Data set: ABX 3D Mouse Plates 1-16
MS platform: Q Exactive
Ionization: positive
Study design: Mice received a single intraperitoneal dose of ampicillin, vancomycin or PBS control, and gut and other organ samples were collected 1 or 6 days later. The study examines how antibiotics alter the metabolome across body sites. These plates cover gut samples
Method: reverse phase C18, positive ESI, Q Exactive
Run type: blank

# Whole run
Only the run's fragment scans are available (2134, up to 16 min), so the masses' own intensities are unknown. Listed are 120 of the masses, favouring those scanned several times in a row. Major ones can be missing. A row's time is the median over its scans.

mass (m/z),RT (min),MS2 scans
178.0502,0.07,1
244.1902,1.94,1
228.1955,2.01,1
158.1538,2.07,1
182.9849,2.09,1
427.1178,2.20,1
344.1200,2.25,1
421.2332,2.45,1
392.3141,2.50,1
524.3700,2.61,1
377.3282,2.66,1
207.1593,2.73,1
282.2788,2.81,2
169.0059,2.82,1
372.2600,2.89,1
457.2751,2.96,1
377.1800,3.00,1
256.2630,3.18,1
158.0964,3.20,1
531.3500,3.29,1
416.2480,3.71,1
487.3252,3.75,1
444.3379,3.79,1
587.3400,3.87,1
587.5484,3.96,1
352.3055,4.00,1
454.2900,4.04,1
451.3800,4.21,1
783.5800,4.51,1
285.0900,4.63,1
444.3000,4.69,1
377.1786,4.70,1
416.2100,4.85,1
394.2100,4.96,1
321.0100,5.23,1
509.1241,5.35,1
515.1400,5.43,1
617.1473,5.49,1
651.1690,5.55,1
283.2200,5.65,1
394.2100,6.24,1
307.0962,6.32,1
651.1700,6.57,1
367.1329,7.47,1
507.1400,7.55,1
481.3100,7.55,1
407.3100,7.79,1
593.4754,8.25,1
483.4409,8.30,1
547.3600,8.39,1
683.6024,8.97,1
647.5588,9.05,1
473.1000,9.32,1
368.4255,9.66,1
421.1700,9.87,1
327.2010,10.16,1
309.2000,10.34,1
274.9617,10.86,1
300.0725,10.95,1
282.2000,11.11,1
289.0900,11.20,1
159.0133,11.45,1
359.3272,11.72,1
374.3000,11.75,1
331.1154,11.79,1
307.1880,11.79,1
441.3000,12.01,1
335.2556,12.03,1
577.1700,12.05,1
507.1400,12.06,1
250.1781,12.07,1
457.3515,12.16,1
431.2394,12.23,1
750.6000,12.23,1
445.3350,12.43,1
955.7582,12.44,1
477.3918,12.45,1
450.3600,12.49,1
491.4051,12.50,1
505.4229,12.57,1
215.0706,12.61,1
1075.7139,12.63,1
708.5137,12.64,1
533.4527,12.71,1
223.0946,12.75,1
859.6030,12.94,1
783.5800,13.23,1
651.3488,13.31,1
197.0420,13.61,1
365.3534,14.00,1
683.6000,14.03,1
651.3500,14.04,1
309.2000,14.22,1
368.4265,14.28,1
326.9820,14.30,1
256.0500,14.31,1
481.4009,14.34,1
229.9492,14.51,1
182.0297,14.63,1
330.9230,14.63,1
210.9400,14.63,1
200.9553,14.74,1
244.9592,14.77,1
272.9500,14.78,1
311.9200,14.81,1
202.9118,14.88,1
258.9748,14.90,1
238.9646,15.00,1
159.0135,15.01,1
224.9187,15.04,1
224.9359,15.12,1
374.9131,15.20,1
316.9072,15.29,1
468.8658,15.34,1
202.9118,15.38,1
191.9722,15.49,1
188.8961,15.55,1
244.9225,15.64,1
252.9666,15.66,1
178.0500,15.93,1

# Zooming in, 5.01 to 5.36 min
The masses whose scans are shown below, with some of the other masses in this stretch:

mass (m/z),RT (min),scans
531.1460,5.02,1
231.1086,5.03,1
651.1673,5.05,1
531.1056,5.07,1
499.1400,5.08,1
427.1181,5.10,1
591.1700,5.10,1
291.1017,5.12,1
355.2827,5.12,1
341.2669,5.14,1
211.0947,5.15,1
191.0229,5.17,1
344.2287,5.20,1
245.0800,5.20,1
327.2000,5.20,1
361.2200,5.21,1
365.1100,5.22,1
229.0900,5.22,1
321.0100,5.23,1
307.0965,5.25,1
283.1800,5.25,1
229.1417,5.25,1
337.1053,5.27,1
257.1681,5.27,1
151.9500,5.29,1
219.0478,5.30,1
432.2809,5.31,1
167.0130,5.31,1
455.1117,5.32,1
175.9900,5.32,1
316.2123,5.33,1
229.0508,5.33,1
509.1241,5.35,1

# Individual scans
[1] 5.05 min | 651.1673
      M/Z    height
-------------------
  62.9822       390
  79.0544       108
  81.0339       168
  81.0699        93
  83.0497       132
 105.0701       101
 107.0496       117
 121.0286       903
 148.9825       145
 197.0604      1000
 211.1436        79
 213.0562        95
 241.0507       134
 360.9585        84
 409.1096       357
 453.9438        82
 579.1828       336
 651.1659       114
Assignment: Fragments with one fitting formula: 105.0701 C8H9+, 83.0497 C5H7O+, 81.0699 C6H9+, 79.0544 C6H7+. No formula scored well. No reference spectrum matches.

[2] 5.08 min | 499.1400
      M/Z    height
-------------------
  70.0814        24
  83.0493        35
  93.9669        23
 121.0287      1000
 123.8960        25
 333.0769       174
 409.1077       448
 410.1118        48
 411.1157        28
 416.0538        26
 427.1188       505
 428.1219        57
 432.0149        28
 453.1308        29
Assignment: Candidate ion formulas, none certain: C21H27N2O10S+ 0.10. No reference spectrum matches.

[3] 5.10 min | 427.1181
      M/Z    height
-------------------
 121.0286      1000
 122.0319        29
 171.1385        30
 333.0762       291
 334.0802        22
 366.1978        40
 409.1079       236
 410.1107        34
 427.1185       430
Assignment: Tentative composition C26H19O6+.
Peak assignments: m/z 427.1185 C26H19O6+ (precursor); m/z 409.1079 C26H17O5+ (loss of H2O); m/z 333.0762 C20H13O5+ (loss of C6H6O)

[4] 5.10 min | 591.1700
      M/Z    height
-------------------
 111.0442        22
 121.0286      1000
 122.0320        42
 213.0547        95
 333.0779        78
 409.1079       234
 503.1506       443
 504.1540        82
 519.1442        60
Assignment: Candidate ion formulas, none certain: C23H31N2O16+ 0.09. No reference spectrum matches.

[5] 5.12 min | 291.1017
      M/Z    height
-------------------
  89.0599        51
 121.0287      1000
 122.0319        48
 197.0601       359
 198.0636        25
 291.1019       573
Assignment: Ion C19H15O3+, likely [M+H]+ of C19H14O3; structure open. Likely class: Benzene and substituted derivatives.
Structure candidates for C19H14O3 [M+H]+, most likely first: (4-hydroxyphenyl)-(4-phenoxyphenyl)methanone, O=C(c1ccc(O)cc1)c1ccc(Oc2ccccc2)cc1, p=13%; (4-hydroxyphenyl)-[4-(4-hydroxyphenyl)phenyl]methanone, O=C(c1ccc(O)cc1)c1ccc(-c2ccc(O)cc2)cc1, p=10%; (2-hydroxyphenyl)-(4-phenoxyphenyl)methanone, O=C(c1ccc(Oc2ccccc2)cc1)c1ccccc1O, p=5%; (4-hydroxyphenyl)-(4-hydroxy-3-phenylphenyl)methanone, O=C(c1ccc(O)cc1)c1ccc(O)c(-c2ccccc2)c1, p=3%; something else, p=69%
Peak assignments: m/z 291.1019 C19H15O3+ (precursor); m/z 197.0601 C13H9O2+ (loss of C6H6O)

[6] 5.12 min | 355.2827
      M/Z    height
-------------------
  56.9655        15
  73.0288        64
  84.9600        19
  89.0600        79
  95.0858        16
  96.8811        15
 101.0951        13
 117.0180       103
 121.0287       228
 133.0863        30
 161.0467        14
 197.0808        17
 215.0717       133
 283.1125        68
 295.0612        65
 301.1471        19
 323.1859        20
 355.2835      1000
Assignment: Fragments with one fitting formula: 95.0858 C7H11+, 89.0600 C4H9O2+, 73.0288 C3H5O2+. Possible markers: 89.0600 (polyethylene glycol unit). No formula scored well. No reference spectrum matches.

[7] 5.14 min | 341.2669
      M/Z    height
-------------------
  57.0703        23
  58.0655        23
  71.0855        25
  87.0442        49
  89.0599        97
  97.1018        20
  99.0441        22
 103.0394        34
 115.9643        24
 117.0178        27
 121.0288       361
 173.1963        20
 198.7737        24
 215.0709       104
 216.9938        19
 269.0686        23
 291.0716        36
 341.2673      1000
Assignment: Fragments with one fitting formula: 103.0394 C4H7O3+, 97.1018 C7H13+, 89.0599 C4H9O2+, 87.0442 C4H7O2+, 71.0855 C5H11+, 58.0655 C3H8N+, 57.0703 C4H9+. Possible markers: 89.0599 (polyethylene glycol unit). No formula scored well. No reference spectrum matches.

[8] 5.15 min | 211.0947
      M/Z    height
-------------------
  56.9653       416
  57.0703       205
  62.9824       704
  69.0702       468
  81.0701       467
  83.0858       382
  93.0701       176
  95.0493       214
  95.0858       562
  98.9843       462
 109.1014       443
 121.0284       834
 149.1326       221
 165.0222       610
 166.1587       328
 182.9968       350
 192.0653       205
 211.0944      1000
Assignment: Tentative composition C9H16NaO4+. The call may need more than this one scan.

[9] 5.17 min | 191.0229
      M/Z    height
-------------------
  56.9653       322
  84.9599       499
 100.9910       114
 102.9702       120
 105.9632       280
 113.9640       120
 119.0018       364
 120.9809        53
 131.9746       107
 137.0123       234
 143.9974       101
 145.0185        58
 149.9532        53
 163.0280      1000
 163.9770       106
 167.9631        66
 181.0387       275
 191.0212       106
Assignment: Likely calcium adduct ion: CaC5H11O5+.

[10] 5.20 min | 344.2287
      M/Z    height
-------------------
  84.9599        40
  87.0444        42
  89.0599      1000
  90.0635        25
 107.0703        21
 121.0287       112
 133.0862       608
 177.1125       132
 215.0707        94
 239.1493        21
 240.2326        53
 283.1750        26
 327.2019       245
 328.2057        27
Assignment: heptaethylene glycol, OCCOCCOCCOCCOCCOCCOCCO; C14H30O8, [M+NH4]+. No standard was run.
Structure candidates for C14H30O8 [M+NH4]+, most likely first: heptaethylene glycol, OCCOCCOCCOCCOCCOCCOCCO, p=95%; something else, p=5%
Peak assignments: m/z 327.2019 C14H31O8+ (loss of NH3); m/z 177.1125 C8H17O4+ (piece *CCOCCOCCOCCO); m/z 133.0862 C6H13O3+ (piece *CCOCCOCCO); m/z 89.0599 C4H9O2+ (piece *CCOCCO); m/z 87.0444 C4H7O2+

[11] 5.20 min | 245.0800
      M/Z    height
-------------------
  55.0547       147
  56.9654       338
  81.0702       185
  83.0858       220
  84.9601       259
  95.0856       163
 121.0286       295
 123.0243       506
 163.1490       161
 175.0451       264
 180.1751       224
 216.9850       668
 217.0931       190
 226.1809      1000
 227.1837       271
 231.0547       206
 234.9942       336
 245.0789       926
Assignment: Fragments with one fitting formula: 95.0856 C7H11+, 83.0858 C6H11+, 81.0702 C6H9+, 55.0547 C4H7+. No formula scored well. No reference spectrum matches.

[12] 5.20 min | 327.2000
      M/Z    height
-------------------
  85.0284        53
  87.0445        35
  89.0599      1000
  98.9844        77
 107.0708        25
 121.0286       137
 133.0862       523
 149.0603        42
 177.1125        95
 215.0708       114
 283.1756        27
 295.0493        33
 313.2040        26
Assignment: heptaethylene glycol, OCCOCCOCCOCCOCCOCCOCCO or a close isomer (C14H30O8, [M+H]+).
Structure candidates for C14H30O8 [M+H]+, most likely first: heptaethylene glycol, OCCOCCOCCOCCOCCOCCOCCO, p=48%; something else, p=52%
Peak assignments: m/z 177.1125 C8H17O4+; m/z 149.0603 C9H9O2+; m/z 133.0862 C6H13O3+; m/z 89.0599 C4H9O2+; m/z 85.0284 C4H5O2+

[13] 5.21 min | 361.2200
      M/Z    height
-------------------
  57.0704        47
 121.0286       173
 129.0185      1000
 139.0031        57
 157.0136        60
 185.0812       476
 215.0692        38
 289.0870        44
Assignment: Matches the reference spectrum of Tributyl citrate. Formula C18H32O7, ion [M+H]+, structure C(C)CCOC(=O)C(O)(CC(=O)OCCCC)CC(=O)OCCCC.
Peak assignments: m/z 185.0812 C9H13O4+; m/z 157.0136 C6H5O5+; m/z 129.0185 C5H5O4+; m/z 57.0704 C4H9+ (piece *CCCC)

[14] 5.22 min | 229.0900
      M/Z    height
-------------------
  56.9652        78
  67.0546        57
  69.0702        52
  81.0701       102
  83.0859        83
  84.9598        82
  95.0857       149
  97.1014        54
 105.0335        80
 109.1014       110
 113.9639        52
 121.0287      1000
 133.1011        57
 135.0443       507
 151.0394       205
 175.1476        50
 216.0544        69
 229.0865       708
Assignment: Fragments with one fitting formula: 133.1011 C10H13+, 109.1014 C8H13+, 97.1014 C7H13+, 95.0857 C7H11+, 83.0859 C6H11+, 81.0701 C6H9+, 69.0702 C5H9+, 67.0546 C5H7+. Candidate ion formulas, none certain: C11H17O3S+ 0.31. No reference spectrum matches.

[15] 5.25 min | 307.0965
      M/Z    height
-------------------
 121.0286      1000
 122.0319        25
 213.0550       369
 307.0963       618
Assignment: Ion C19H15O4+, likely [M+H]+ of C19H14O4; structure open. Likely class: Benzene and substituted derivatives.
Structure candidates for C19H14O4 [M+H]+, most likely first: O=C(c1ccc(O)cc1)c1ccc(O)cc1-c1ccc(O)cc1, p=11%; [4-(4-hydroxyphenoxy)phenyl]-(4-hydroxyphenyl)methanone, O=C(c1ccc(O)cc1)c1ccc(Oc2ccc(O)cc2)cc1, p=4%; O=C(c1ccc(O)cc1)c1ccc(O)c(-c2ccc(O)cc2)c1, p=3%; something else, p=82%
Peak assignments: m/z 307.0963 C19H15O4+ (precursor); m/z 213.0550 C13H9O3+ (loss of C6H6O)

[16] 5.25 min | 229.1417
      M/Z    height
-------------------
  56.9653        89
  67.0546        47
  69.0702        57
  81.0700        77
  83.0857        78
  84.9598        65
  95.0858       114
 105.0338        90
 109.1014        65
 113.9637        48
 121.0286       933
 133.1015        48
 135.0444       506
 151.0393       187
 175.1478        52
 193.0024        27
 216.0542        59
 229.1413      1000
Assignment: Fragments with one fitting formula: 109.1014 C8H13+, 83.0857 C6H11+, 81.0700 C6H9+. No formula scored well. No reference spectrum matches.

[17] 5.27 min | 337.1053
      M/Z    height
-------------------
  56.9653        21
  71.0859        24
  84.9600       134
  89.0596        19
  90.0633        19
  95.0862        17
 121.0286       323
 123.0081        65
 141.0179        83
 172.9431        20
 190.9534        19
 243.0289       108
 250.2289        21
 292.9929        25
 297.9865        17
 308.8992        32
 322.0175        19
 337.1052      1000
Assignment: Fragments with one fitting formula: 95.0862 C7H11+, 89.0596 C4H9O2+, 71.0859 C5H11+. No formula scored well. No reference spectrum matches.

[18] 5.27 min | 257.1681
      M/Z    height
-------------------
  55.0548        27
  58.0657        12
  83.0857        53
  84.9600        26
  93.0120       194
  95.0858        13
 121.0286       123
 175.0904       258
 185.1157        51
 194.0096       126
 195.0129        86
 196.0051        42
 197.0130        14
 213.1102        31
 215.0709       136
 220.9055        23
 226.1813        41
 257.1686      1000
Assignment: Tentative composition C13H25N2OS+.

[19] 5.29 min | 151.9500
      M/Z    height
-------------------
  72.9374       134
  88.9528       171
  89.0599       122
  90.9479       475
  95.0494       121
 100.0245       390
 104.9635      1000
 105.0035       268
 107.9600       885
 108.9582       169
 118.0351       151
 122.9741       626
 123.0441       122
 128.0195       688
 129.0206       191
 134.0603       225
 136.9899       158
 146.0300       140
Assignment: Reads as inorganic or metal-containing ion.

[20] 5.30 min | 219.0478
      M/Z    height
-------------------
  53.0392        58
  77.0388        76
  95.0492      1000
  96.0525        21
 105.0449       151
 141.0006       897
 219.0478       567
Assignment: [M+H]+ of C12H10O2S, probably Diphenylsulfone, O=S(=O)(c1ccccc1)c1ccccc1.
Structure candidates for C12H10O2S [M+H]+, most likely first: Diphenylsulfone, O=S(=O)(c1ccccc1)c1ccccc1, p=90%; something else, p=10%
Peak assignments: m/z 219.0478 C12H11O2S+ (precursor); m/z 141.0006 C6H5O2S+ (piece *S(=O)(=O)c1ccccc1); m/z 95.0492 C6H7O+; m/z 77.0388 C6H5+ phenyl; m/z 53.0392 C4H5+

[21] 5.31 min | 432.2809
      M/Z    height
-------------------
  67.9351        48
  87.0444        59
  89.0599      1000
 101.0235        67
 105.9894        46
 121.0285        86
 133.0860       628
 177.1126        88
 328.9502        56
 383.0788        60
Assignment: Nonaethylene glycol, OCCOCCOCCOCCOCCOCCOCCOCCOCCO or a close isomer (C18H38O10, [M+NH4]+).
Structure candidates for C18H38O10 [M+NH4]+, most likely first: Nonaethylene glycol, OCCOCCOCCOCCOCCOCCOCCOCCOCCO, p=43%; something else, p=57%
Peak assignments: m/z 177.1126 C8H17O4+; m/z 133.0860 C6H13O3+; m/z 101.0235 C4H5O3+; m/z 89.0599 C4H9O2+; m/z 87.0444 C4H7O2+

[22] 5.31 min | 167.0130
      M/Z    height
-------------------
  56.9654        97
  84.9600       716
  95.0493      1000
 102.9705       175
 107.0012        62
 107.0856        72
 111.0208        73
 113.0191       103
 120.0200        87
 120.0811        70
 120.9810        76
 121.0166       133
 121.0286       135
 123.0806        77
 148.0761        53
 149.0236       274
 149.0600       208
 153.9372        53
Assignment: No formula scored well. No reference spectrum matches.

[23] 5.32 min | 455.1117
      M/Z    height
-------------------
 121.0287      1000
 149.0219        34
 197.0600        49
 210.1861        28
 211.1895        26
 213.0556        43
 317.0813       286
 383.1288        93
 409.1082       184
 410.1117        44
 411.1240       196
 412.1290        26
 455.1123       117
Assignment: Tentative composition C27H19O7+.
Peak assignments: m/z 455.1123 C27H19O7+ (precursor); m/z 411.1240 C26H19O5+ (loss of CO2); m/z 409.1082 C26H17O5+ (loss of CH2O2); m/z 383.1288 C25H19O4+ (loss of C2O3); m/z 317.0813 C20H13O4+; m/z 213.0556 C13H9O3+; m/z 197.0600 C13H9O2+

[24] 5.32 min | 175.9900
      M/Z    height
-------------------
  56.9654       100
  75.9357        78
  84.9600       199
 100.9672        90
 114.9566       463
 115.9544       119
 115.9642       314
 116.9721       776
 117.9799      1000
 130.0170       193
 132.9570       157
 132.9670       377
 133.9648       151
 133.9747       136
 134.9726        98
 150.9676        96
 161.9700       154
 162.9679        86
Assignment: Reads as inorganic or metal-containing ion.

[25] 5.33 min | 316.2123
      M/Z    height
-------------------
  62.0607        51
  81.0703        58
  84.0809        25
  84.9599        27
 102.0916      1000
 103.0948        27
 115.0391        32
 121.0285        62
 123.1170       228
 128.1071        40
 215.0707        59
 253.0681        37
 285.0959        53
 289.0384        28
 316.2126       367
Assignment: Ion C16H30NO5+, likely [M+H]+ of C16H29NO5; structure open. Likely class: Fatty Acyls.
Structure candidates for C16H29NO5 [M+H]+, most likely first: COC(=O)CCC(=O)OCCN1C(C)(C)CC(O)CC1(C)C, p=11%; CC1(C)CC(OC(=O)CCCC(=O)O)CC(C)(C)N1CCO (in silico), p=3%; COC(=O)CCC(=O)OC1CC(C)(C)N(CCO)C(C)(C)C1 (in silico), p=3%; something else, p=83%
Peak assignments: m/z 316.2126 C16H30NO5+ (precursor); m/z 123.1170 C9H15+; m/z 102.0916 C5H12NO+; m/z 81.0703 C6H9+; m/z 62.0607 C2H8NO+

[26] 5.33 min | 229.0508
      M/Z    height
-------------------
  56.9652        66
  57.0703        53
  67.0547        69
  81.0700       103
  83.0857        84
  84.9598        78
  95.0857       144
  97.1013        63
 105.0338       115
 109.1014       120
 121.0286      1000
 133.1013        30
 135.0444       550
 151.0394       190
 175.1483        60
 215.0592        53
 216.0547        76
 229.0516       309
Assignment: Candidate ion formulas, none certain: C13H9O4+ 0.24. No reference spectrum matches.

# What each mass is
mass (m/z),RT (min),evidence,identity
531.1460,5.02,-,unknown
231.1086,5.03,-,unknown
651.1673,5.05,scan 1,unknown
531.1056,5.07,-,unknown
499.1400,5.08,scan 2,unknown
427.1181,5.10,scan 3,tentatively C26H19O6+
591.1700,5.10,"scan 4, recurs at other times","unknown (perhaps background, or a peak's tail)"
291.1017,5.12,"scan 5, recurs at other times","probably C19H14O3 [M+H]+ (perhaps background, or a peak's tail)"
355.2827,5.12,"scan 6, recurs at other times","unknown (perhaps background, or a peak's tail)"
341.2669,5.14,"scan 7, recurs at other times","unknown (perhaps background, or a peak's tail)"
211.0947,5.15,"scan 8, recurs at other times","tentatively C9H16NaO4+ (perhaps background, or a peak's tail)"
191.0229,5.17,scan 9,probably a calcium adduct ion
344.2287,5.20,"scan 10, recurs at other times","heptaethylene glycol, C14H30O8 [M+NH4]+, usually a lab contaminant (perhaps background, or a peak's tail)"
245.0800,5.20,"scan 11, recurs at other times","unknown (perhaps background, or a peak's tail)"
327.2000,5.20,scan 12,"heptaethylene glycol or an isomer, C14H30O8 [M+H]+, usually a lab contaminant"
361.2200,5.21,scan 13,"putatively Tributyl citrate, C18H32O7 [M+H]+, usually a lab contaminant"
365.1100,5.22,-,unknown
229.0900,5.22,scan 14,unknown
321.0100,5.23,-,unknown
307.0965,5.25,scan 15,probably C19H14O4 [M+H]+
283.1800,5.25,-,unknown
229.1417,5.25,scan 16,unknown
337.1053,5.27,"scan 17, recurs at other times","unknown (perhaps background, or a peak's tail)"
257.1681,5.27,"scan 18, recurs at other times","tentatively C13H25N2OS+ (perhaps background, or a peak's tail)"
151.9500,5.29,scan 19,probably an inorganic or metal-containing ion
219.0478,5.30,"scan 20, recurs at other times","likely Diphenylsulfone, C12H10O2S [M+H]+, usually a lab contaminant (perhaps background, or a peak's tail)"
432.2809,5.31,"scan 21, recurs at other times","Nonaethylene glycol or an isomer, C18H38O10 [M+NH4]+, usually a lab contaminant (perhaps background, or a peak's tail)"
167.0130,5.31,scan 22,unknown
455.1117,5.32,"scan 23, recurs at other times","tentatively C27H19O7+ (perhaps background, or a peak's tail)"
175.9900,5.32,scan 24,probably an inorganic or metal-containing ion
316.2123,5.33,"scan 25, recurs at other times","probably C16H29NO5 [M+H]+ (perhaps background, or a peak's tail)"
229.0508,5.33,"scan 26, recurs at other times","unknown (perhaps background, or a peak's tail)"
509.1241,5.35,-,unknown